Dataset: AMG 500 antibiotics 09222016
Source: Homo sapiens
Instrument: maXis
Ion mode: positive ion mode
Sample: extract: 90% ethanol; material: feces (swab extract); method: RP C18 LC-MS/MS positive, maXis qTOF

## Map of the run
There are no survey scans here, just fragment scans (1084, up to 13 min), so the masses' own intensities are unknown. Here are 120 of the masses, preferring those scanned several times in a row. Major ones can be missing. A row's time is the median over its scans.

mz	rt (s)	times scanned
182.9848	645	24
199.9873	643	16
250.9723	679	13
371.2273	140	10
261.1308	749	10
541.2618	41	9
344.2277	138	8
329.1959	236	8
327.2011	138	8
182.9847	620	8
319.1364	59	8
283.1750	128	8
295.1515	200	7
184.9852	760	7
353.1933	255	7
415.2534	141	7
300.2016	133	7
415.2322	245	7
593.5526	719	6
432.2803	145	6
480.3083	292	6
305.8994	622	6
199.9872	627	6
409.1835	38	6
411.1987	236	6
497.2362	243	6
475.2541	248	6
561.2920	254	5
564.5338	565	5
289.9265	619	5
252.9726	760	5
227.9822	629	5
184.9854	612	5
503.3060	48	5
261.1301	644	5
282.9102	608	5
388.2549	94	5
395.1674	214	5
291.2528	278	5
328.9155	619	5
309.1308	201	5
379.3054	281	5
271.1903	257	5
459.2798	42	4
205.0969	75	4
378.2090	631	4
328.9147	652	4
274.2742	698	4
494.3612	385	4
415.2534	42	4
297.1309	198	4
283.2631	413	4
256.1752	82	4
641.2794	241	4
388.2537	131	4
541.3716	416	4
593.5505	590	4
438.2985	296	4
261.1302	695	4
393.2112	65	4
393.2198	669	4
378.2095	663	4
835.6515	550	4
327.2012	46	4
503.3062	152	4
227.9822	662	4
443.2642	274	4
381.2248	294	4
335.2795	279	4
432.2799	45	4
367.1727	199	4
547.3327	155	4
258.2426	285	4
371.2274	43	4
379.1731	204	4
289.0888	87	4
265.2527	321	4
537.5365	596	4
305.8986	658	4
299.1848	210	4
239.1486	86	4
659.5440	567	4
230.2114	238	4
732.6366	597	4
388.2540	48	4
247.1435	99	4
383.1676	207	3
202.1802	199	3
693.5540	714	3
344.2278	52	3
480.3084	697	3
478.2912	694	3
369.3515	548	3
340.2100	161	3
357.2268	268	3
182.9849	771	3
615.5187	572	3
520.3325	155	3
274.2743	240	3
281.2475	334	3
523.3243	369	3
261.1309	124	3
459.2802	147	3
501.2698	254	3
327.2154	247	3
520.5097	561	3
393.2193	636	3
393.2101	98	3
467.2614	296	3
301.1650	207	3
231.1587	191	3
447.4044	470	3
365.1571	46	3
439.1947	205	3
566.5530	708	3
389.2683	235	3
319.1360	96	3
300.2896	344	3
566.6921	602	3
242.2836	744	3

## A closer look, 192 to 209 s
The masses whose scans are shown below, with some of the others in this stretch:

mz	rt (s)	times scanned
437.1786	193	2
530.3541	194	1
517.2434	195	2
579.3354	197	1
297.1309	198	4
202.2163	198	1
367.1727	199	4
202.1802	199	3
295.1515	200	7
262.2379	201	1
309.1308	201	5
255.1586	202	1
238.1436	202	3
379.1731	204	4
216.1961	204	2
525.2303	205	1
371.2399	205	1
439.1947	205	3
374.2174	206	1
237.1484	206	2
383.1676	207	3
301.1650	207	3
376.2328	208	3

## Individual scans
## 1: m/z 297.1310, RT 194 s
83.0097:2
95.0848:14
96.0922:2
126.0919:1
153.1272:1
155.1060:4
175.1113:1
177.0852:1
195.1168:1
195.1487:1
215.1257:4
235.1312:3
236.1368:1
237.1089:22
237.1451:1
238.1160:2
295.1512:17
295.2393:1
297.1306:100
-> Likely formula C13H22O6 ([M+Na]+, ion C13H22NaO6+). Confidence 0.97. Likely class: Carboxylic acids and derivatives.
Chance of each structure for C13H22O6 [M+Na]+:
2,2-bis(acetyloxymethyl)pentyl acetate, CCCC(COC(C)=O)(COC(C)=O)COC(C)=O (0.24)
CCCCC(OC(C)=O)C(COC(C)=O)OC(C)=O (in silico) (0.04)
4,7-diacetyloxyheptyl acetate, CC(=O)OCCCC(CCCOC(C)=O)OC(C)=O (0.04)
(3,5-diacetyloxy-2,4-dimethylpentyl) acetate, CC(=O)OCC(C)C(OC(C)=O)C(C)COC(C)=O (0.03)
none of these (0.65)
Fragment ions:
297.1306 C13H22NaO6+ (precursor)
237.1089 C11H18NaO4+ (C2H4O2 lost)
215.1257 C9H20NaO4+ (C4H2O2 lost)
175.1113 C12H15O+
155.1060 C9H15O2+
153.1272 C10H17O+
95.0848 C7H11+
83.0097 C2H4NaO2+

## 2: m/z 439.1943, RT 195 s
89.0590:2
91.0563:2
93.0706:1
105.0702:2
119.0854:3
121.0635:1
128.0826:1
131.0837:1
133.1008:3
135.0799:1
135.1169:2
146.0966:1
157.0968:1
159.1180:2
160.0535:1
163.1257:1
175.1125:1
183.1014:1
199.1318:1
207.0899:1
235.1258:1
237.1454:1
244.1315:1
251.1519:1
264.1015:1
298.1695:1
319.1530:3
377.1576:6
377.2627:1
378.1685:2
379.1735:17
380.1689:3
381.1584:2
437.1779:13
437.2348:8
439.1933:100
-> Likely formula C20H32O9 ([M+Na]+, ion C20H32NaO9+). Confidence 0.93.
Fragment ions:
439.1933 C20H32NaO9+ (precursor)
379.1735 C20H27O7+
319.1530 C18H23O5+
237.1454 C12H22NaO3+
199.1318 C11H19O3+
183.1014 C10H15O3+
135.1169 C10H15+
135.0799 C9H11O+
133.1008 C10H13+
121.0635 C8H9O+
119.0854 C9H11+
105.0702 C8H9+
89.0590 C4H9O2+

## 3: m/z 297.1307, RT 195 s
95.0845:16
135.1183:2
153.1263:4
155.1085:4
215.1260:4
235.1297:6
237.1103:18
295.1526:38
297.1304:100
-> Likely formula C13H22O6 ([M+Na]+, ion C13H22NaO6+).

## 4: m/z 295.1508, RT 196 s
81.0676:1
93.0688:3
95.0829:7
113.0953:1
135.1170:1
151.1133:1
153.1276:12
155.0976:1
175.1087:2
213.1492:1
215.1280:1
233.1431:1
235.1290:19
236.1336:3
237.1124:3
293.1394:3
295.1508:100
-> Likely formula C14H24O5 ([M+Na]+, ion C14H24NaO5+). Confidence 0.93.
Chance of each structure for C14H24O5 [M+Na]+:
CC(=O)OC1CC(C(C)(C)O)C(OC(C)=O)CC1C (0.32)
CC(=O)OCC(C)C1OCC(OC(C)=O)C(C)C1C (0.05)
CCC1(C(C)C)OC(OC(C)=O)C(OC(C)=O)C1C (0.05)
[(3R,4S)-2-acetyloxy-4,5,5-triethyloxolan-3-yl] acetate, CCC1C(OC(C)=O)C(OC(C)=O)OC1(CC)CC (0.04)
none of these (0.54)
Fragment ions:
295.1508 C14H24NaO5+ (precursor)
235.1290 C12H20NaO3+ (C2H4O2 lost)
215.1280 C11H19O4+ (C3H5NaO lost)
175.1087 C10H16NaO+
153.1276 C10H17O+
135.1170 C10H15+
113.0953 C7H13O+
93.0688 C7H9+

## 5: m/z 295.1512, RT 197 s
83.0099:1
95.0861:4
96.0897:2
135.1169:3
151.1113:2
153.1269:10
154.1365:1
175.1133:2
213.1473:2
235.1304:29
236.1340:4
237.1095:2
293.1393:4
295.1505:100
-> Likely formula C14H24O5 ([M+Na]+, ion C14H24NaO5+). Confidence 0.93.
Chance of each structure for C14H24O5 [M+Na]+:
CC(=O)OC1CC(C(C)(C)O)C(OC(C)=O)CC1C (0.32)
CC(=O)OCC(C)C1OCC(OC(C)=O)C(C)C1C (0.05)
CCC1(C(C)C)OC(OC(C)=O)C(OC(C)=O)C1C (0.05)
[(3R,4S)-2-acetyloxy-4,5,5-triethyloxolan-3-yl] acetate, CCC1C(OC(C)=O)C(OC(C)=O)OC1(CC)CC (0.04)
none of these (0.54)
Fragment ions:
295.1505 C14H24NaO5+ (precursor)
237.1095 C11H18NaO4+ (C3H6O lost)
235.1304 C12H20NaO3+ (C2H4O2 lost)
213.1473 C12H21O3+ (C2H3NaO2 lost)
153.1269 C10H17O+
151.1113 C10H15O+
135.1169 C10H15+
95.0861 C7H11+
83.0099 C2H4NaO2+

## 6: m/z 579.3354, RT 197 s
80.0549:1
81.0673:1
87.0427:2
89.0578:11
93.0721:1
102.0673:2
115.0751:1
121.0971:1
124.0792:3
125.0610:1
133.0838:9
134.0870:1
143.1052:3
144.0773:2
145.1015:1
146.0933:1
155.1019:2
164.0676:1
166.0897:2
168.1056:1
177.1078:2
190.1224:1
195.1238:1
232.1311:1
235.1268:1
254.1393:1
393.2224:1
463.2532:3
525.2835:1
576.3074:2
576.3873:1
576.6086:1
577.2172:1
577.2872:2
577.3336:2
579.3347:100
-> Ion formula probably C26H52NaO12+. Another ion of the same compound would help confirm this.

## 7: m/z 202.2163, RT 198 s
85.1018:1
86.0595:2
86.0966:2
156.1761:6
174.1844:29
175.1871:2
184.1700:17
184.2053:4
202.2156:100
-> Likely formula C12H27NO ([M+H]+, ion C12H28NO+). Confidence 0.97.
Fragment ions:
202.2156 C12H28NO+ (precursor)
184.2053 C12H26N+ (H2O lost)
174.1844 C10H24NO+ (C2H4 lost)
86.0966 C5H12N+
85.1018 C6H13+

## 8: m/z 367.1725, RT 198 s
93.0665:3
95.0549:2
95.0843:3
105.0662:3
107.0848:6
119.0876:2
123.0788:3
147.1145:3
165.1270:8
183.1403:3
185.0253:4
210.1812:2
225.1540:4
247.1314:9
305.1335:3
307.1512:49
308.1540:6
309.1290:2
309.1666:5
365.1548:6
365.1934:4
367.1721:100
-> Likely formula C17H28O7 ([M+Na]+, ion C17H28NaO7+). Confidence 0.88.
Fragment ions:
367.1721 C17H28NaO7+ (precursor)
309.1666 C15H26NaO5+ (C2H2O2 lost)
309.1290 C14H22NaO6+ (C3H6O lost)
307.1512 C15H24NaO5+ (C2H4O2 lost)
305.1335 C15H22NaO5+ (C2H6O2 lost)
247.1314 C15H19O3+
165.1270 C11H17O+
107.0848 C8H11+
95.0843 C7H11+

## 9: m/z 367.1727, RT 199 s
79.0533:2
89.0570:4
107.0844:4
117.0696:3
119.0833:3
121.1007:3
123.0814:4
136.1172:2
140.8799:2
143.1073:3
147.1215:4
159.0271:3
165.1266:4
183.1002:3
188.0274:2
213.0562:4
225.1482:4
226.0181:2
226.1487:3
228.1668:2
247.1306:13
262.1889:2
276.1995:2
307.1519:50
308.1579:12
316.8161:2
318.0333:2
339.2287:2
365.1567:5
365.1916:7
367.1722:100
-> The ion is C17H28NaO7+. Confidence 0.91.
Fragment ions:
367.1722 C17H28NaO7+ (precursor)
247.1306 C13H20NaO3+
225.1482 C13H21O3+
183.1002 C10H15O3+
165.1266 C11H17O+
121.1007 C9H13+
117.0696 C9H9+
107.0844 C8H11+
79.0533 C6H7+

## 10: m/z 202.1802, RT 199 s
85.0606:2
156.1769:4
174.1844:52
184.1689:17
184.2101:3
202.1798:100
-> Likely formula C11H23NO2 ([M+H]+, ion C11H24NO2+). Confidence 0.97.
Chance of each structure for C11H23NO2 [M+H]+:
CCCCCCCCN(C=O)CCO (in silico) (0.18)
none of these (0.82)
Fragment ions:
202.1798 C11H24NO2+ (precursor)
184.1689 C11H22NO+ (H2O lost)
174.1844 C10H24NO+ (CO lost)

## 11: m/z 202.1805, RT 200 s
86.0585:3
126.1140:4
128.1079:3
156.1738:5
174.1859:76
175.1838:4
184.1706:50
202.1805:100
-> The ion is C11H24NO2+. A better scan would help confirm this.

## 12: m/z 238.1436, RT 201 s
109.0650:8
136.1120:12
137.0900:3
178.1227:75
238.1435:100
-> Likely formula C13H19NO3 ([M+H]+, ion C13H20NO3+). A better scan would help confirm this. Confidence 0.83.
Fragment ions:
238.1435 C13H20NO3+ (precursor)
178.1227 C11H16NO+ (C2H4O2 lost)
136.1120 C9H14N+
109.0650 C7H9O+

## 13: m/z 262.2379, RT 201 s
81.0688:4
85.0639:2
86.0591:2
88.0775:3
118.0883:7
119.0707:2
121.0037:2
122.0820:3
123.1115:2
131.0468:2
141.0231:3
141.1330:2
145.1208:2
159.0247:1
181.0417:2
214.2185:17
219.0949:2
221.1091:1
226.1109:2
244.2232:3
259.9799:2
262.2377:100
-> Ion formula probably C14H32NO3+. A better scan would help confirm this.

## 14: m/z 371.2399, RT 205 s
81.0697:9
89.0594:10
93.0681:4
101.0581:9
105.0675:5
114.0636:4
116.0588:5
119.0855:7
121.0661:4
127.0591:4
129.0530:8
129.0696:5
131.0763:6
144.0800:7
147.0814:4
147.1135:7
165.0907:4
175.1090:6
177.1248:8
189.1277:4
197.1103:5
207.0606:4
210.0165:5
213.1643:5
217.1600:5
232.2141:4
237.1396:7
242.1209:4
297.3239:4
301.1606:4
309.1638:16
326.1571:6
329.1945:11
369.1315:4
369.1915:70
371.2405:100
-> By mass alone: 144.0800 C10H10N+, 129.0696 C10H9+, 119.0855 C9H11+, 89.0594 C4H9O2+, 81.0697 C6H9+.

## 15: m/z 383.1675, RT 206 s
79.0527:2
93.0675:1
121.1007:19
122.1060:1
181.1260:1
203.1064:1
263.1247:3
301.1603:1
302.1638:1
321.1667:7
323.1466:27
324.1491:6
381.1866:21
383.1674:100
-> Likely formula C17H28O8 ([M+Na]+, ion C17H28NaO8+). Confidence 0.97. Likely class: Carboxylic acids and derivatives.
Chance of each structure for C17H28O8 [M+Na]+:
4,6,8-triacetyloxynonan-2-yl acetate, CC(=O)OC(C)CC(CC(CC(C)OC(C)=O)OC(C)=O)OC(C)=O (0.25)
[5-acetyloxy-3,3-bis(2-acetyloxyethyl)pentyl] acetate, CC(=O)OCCC(CCOC(C)=O)(CCOC(C)=O)CCOC(C)=O (0.23)
[(2R,3R,4R,5S)-3,4,5-triacetyloxynonan-2-yl] acetate, CCCCC(OC(C)=O)C(OC(C)=O)C(OC(C)=O)C(C)OC(C)=O (0.08)
none of these (0.44)
Fragment ions:
383.1674 C17H28NaO8+ (precursor)
323.1466 C15H24NaO6+ (C2H4O2 lost)
321.1667 C16H26NaO5+ (CH2O3 lost)
301.1603 C13H26NaO6+ (C4H2O2 lost)
263.1247 C13H20NaO4+
203.1064 C13H15O2+
121.1007 C9H13+

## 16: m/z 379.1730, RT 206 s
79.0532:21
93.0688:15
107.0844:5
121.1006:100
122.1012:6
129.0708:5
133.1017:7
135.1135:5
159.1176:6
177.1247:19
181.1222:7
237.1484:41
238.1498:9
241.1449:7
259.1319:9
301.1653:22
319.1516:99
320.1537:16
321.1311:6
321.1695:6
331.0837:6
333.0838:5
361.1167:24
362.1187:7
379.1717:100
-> Likely formula C18H28O7 ([M+Na]+, ion C18H28NaO7+). Confidence 0.97. Likely class: Carboxylic acids and derivatives.
Fragment ions:
379.1717 C18H28NaO7+ (precursor)
321.1695 C18H25O5+
319.1516 C16H24NaO5+ (C2H4O2 lost)
259.1319 C16H19O3+
237.1484 C14H21O3+
181.1222 C11H17O2+
177.1247 C10H18NaO+
133.1017 C10H13+
121.1006 C9H13+
107.0844 C8H11+
93.0688 C7H9+
79.0532 C6H7+

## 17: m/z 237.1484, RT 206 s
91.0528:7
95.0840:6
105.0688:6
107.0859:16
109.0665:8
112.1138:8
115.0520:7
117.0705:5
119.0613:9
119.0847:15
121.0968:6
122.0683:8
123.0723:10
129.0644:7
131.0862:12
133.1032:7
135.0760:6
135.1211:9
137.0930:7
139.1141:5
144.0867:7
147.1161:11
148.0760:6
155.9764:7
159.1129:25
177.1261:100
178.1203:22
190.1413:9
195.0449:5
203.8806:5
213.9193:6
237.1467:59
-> The ion is C14H21O3+. Confidence 0.99.
Fragment ions:
237.1467 C14H21O3+ (precursor)
177.1261 C12H17O+ (C2H4O2 lost)
147.1161 C11H15+ (C3H6O3 lost)
119.0847 C9H11+
107.0859 C8H11+
105.0688 C8H9+

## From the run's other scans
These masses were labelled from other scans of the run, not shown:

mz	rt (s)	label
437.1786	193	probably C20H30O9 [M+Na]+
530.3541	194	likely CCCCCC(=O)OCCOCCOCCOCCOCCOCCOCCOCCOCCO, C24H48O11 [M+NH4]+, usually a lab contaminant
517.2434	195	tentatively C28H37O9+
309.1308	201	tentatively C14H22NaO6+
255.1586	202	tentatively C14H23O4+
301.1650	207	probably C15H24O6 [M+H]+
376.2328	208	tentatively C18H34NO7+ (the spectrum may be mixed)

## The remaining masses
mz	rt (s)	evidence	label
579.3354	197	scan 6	tentatively C26H52NaO12+
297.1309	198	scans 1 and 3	probably C13H22O6 [M+Na]+
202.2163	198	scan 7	probably C12H27NO [M+H]+
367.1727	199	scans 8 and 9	probably C17H28O7 [M+Na]+
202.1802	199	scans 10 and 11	probably C11H23NO2 [M+H]+
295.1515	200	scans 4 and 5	probably C14H24O5 [M+Na]+
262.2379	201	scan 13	tentatively C14H32NO3+
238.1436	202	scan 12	probably C13H19NO3 [M+H]+
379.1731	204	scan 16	probably C18H28O7 [M+Na]+
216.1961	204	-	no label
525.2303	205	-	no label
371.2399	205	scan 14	no label
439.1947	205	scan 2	probably C20H32O9 [M+Na]+
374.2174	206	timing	probably [M+NH4]+ of the molecule that gives 379.1731 (C18H28O7)
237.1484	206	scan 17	C14H21O3+
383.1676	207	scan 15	probably C17H28O8 [M+Na]+

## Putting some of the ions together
- At 204 s, 2 masses probably come from one molecule, C18H28O7: 379.1731 [M+Na]+ and 374.2174 [M+NH4]+.